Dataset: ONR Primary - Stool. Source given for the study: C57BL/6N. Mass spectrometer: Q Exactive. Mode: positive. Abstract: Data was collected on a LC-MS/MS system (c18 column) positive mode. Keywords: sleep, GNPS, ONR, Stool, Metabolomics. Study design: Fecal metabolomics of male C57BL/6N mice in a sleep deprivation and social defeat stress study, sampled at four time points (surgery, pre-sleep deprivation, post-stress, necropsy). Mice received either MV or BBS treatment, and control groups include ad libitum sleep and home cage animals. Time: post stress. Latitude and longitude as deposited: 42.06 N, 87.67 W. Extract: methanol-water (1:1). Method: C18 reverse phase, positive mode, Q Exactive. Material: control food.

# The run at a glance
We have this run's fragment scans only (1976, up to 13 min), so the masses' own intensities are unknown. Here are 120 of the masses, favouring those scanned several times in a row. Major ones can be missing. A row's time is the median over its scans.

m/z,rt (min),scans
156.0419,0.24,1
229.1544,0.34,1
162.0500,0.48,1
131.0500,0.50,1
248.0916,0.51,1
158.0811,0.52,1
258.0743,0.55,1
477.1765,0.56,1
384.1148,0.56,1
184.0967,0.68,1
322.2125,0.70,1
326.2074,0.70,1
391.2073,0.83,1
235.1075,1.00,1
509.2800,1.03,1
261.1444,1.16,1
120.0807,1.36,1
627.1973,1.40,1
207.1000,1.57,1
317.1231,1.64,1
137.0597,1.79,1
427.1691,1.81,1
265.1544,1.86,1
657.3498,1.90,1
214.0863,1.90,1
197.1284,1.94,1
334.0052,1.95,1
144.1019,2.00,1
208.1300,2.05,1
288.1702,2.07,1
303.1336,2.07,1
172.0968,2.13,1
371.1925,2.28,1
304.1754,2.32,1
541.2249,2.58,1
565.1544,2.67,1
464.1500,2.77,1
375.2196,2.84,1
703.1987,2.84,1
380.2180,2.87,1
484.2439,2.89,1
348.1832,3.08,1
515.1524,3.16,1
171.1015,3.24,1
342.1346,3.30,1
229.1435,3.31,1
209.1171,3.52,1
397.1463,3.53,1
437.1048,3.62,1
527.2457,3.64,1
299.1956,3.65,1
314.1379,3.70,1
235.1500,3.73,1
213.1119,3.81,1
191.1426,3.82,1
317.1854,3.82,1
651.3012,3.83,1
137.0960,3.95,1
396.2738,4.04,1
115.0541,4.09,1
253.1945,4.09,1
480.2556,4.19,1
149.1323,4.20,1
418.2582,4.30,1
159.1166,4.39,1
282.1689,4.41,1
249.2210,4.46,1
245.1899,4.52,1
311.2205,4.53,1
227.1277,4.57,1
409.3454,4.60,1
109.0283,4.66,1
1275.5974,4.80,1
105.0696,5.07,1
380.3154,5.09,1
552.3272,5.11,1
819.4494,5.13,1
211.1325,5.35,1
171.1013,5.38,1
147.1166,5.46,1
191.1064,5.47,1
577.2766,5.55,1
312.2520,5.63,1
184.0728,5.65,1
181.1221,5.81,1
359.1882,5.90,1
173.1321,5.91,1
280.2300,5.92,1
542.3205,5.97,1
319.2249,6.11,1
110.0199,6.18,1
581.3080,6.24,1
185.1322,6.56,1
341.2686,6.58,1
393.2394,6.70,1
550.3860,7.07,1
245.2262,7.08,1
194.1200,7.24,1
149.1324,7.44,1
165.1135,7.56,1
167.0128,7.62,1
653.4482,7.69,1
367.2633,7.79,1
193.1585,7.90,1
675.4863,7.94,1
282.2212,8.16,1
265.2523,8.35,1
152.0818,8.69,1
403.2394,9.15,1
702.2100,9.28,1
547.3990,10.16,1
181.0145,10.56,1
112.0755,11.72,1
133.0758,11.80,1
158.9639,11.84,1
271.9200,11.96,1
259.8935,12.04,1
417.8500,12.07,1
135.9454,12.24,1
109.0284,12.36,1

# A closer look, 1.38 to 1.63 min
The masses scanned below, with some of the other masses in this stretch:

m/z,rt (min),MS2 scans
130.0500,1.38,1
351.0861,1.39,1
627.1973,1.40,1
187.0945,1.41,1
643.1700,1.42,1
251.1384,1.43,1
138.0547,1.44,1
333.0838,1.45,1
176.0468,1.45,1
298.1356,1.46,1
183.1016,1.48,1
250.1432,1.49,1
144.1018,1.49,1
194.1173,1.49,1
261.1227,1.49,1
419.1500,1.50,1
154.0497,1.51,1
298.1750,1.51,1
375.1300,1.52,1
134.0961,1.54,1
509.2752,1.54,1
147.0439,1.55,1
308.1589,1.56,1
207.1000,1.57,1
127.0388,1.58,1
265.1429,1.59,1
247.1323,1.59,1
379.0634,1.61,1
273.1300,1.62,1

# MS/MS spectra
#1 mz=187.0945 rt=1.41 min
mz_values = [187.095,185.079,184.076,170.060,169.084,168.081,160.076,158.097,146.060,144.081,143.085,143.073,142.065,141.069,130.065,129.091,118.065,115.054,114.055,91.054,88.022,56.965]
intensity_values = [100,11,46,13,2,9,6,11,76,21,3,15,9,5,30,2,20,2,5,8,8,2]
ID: By mass alone: 118.065 C8H8N+, 114.055 C5H8NO2+.

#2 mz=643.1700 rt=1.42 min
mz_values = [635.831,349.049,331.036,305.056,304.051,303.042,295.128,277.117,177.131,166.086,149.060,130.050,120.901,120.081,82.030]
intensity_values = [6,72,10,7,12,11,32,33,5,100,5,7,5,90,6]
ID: By mass alone: 130.050 C5H8NO3+, 120.081 C8H10N+.

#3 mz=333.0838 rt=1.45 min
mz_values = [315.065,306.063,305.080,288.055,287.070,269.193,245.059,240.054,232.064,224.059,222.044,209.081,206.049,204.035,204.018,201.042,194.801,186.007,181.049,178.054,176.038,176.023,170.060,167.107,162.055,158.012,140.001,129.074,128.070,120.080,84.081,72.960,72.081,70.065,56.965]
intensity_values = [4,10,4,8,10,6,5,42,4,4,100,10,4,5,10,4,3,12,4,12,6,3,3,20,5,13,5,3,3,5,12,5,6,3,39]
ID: Probably not a sample metabolite as such: calcium adduct ion, CaC10H19N3O7+.

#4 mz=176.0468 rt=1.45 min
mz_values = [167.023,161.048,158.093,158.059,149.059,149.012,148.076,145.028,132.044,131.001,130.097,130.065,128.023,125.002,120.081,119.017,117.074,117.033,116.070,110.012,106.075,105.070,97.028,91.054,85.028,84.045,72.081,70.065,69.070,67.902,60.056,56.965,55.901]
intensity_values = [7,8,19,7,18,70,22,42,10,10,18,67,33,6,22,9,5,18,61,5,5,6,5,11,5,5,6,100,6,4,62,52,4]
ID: By mass alone: 116.070 C5H10NO2+, 84.045 C4H6NO+, 72.081 C4H10N+, 70.065 C4H8N+, 69.070 C5H9+.

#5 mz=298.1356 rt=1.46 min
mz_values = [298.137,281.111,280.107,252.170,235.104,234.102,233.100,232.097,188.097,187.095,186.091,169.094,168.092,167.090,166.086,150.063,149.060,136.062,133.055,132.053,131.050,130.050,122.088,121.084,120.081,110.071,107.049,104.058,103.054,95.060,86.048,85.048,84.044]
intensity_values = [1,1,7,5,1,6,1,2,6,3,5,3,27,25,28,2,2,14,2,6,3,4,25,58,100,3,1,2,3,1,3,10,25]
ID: By mass alone: 120.081 C8H10N+, 84.044 C4H6NO+.

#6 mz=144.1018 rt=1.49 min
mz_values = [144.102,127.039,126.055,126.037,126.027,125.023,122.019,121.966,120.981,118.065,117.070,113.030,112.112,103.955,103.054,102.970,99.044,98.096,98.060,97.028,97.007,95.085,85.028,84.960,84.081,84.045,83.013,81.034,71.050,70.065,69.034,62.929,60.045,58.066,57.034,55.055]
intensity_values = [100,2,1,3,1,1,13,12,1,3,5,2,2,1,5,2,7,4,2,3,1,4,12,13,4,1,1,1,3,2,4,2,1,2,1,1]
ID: Best ion formula, uncertain: C7H14NO2+. The call may need more than this one scan.

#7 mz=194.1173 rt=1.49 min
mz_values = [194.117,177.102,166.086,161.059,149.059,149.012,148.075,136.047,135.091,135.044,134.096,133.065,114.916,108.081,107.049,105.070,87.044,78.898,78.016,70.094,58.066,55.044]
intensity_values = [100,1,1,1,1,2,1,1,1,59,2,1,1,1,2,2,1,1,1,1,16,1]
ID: Tentatively (4-carboxyphenyl)methyl-trimethylazanium, C[N+](C)(C)Cc1ccc(C(=O)O)cc1 or a related isomer (C11H16NO2, [M]+).
Candidates for C11H16NO2 [M]+, with the chance of each:
- (4-carboxyphenyl)methyl-trimethylazanium, C[N+](C)(C)Cc1ccc(C(=O)O)cc1 0.49
- (3-carboxyphenyl)methyl-trimethylazanium, C[N+](C)(C)Cc1cccc(C(=O)O)c1 0.06
- none of these 0.45
Peak formulas, by exact mass:
- 58.066 C3H8N+ (loss of C8H8O2)
- 135.044 C8H7O2+ (loss of C3H9N)
- 194.117 C11H16NO2+ (precursor)

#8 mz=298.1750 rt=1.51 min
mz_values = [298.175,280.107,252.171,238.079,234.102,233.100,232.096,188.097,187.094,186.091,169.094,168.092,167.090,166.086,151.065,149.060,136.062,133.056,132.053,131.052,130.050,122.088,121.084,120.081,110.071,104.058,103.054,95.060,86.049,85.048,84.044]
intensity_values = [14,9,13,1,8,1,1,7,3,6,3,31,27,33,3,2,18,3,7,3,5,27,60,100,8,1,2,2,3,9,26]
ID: Ranked ion formulas (unconfirmed): C14H24N3O4+, score 0.33. Neutral losses: CH2O2 to 252.171. By mass alone: 136.062 C5H6N5+, 120.081 C8H10N+, 110.071 C5H8N3+, 84.044 C4H6NO+.

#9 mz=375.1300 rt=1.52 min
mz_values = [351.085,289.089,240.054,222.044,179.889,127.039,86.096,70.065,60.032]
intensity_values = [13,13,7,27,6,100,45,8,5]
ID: By mass alone: 127.039 C6H7O3+, 86.096 C5H12N+, 70.065 C4H8N+.

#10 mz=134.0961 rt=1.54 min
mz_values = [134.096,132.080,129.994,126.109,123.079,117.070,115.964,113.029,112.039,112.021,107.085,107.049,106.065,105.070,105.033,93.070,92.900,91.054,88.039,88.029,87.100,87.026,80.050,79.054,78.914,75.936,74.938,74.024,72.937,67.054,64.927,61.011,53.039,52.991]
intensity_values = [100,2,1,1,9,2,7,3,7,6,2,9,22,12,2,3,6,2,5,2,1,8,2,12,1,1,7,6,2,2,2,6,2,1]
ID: Ion formula C9H12N+; adduct and structure open.

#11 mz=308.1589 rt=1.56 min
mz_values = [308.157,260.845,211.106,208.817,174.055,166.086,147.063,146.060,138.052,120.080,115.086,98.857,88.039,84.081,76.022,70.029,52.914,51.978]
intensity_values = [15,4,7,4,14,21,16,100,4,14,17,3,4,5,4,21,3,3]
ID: Ranked ion formulas (unconfirmed): C15H22N3O4+, score 0.18. By mass alone: 120.080 C8H10N+, 115.086 C5H11N2O+, 84.081 C5H10N+, 70.029 C3H4NO+.

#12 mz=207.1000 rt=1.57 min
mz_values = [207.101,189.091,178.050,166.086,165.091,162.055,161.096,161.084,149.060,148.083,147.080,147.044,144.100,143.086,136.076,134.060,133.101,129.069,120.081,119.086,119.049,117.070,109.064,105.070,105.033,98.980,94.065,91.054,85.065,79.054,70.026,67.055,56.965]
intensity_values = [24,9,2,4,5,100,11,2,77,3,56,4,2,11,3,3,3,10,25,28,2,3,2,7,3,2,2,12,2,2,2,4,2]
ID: Neutral losses: C2H4O2 to 147.080. By mass alone: 143.086 C11H11+, 129.069 C10H9+, 119.086 C9H11+, 105.070 C8H9+, 91.054 C7H7+.

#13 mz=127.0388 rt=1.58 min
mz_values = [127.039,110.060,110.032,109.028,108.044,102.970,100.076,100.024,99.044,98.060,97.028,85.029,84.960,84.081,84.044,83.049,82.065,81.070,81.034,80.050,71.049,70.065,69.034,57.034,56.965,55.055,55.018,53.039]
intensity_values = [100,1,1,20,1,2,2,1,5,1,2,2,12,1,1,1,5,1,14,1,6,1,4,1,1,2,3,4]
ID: Best ion formula, uncertain: C6H7O3+.
Peak formulas, by exact mass:
- 53.039 C4H5+ (loss of C2H2O3)
- 55.018 C3H3O+ (loss of C3H4O2)
- 55.055 C4H7+ (loss of C2O3)
- 57.034 C3H5O+ (loss of C3H2O2)
- 69.034 C4H5O+ (loss of C2H2O2)
- 71.049 C4H7O+ (loss of C2O2)
- 81.034 C5H5O+ (loss of CH2O2)
- 85.029 C4H5O2+ (loss of C2H2O)
- 97.028 C5H5O2+ (loss of CH2O)
- 99.044 C5H7O2+ (loss of CO)
- 109.028 C6H5O2+ (loss of H2O)
- 127.039 C6H7O3+ (precursor)

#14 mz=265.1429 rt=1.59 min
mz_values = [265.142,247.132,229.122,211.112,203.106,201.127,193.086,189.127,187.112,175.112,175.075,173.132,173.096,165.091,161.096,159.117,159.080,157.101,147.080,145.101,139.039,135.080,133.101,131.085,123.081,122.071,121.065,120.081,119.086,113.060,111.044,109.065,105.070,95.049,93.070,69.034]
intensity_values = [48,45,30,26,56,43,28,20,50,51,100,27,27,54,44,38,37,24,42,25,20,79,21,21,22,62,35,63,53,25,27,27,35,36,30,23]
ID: Neutral losses: H2O to 247.132, 2 H2O to 229.122, CH2O2 + H2O to 201.127, C6H10O4 to 119.086. By mass alone: 173.132 C13H17+, 159.117 C12H15+, 157.101 C12H13+, 145.101 C11H13+, 139.039 C7H7O3+, 135.080 C9H11O+, 133.101 C10H13+, 131.085 C10H11+, 123.081 C8H11O+, 122.071 C6H8N3+, 121.065 C8H9O+, 120.081 C8H10N+, 119.086 C9H11+, 113.060 C6H9O2+, 111.044 C6H7O2+, 109.065 C7H9O+, 105.070 C8H9+, 95.049 C6H7O+, 93.070 C7H9+, 69.034 C4H5O+.

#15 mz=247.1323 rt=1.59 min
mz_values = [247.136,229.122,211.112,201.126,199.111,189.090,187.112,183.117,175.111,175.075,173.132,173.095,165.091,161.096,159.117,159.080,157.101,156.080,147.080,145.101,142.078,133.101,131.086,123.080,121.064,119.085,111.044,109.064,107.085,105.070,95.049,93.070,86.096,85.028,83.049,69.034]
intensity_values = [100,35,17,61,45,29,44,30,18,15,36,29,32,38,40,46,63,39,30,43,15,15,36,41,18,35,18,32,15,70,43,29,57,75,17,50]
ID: Neutral losses: H2O to 229.122, CH2O2 to 201.126, C2H4O2 to 187.112, C2H2O3 to 173.132. By mass alone: 173.132 C13H17+, 159.117 C12H15+, 157.101 C12H13+, 145.101 C11H13+, 133.101 C10H13+, 131.086 C10H11+, 123.080 C8H11O+, 119.085 C9H11+, 111.044 C6H7O2+, 109.064 C7H9O+, 107.085 C8H11+, 105.070 C8H9+, 95.049 C6H7O+, 93.070 C7H9+, 86.096 C5H12N+, 85.028 C4H5O2+, 83.049 C5H7O+, 69.034 C4H5O+.

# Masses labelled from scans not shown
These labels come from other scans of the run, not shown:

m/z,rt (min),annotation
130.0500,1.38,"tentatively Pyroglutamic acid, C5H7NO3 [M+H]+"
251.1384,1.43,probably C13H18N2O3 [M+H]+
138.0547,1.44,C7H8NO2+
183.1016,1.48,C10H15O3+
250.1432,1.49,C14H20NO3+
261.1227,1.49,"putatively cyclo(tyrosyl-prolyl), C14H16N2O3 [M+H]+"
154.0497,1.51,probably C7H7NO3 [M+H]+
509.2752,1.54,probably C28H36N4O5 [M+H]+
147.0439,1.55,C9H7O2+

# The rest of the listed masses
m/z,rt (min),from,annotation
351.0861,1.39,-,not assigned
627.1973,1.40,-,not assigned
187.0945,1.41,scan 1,not assigned
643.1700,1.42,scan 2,not assigned
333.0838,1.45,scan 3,probably a calcium adduct ion
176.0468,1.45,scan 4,not assigned
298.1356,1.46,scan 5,not assigned
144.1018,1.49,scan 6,tentatively C7H14NO2+
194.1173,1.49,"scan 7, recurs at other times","tentatively (4-carboxyphenyl)methyl-trimethylazanium or an isomer, C11H16NO2 [M]+, usually a lab contaminant (perhaps background, or a peak's tail)"
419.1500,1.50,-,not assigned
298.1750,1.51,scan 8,not assigned
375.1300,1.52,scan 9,not assigned
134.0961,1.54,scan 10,probably C9H12N+
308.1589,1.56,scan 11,not assigned
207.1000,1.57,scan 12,not assigned
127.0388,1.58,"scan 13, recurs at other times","tentatively C6H7O3+ (perhaps background, or a peak's tail)"
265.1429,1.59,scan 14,not assigned
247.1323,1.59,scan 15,not assigned
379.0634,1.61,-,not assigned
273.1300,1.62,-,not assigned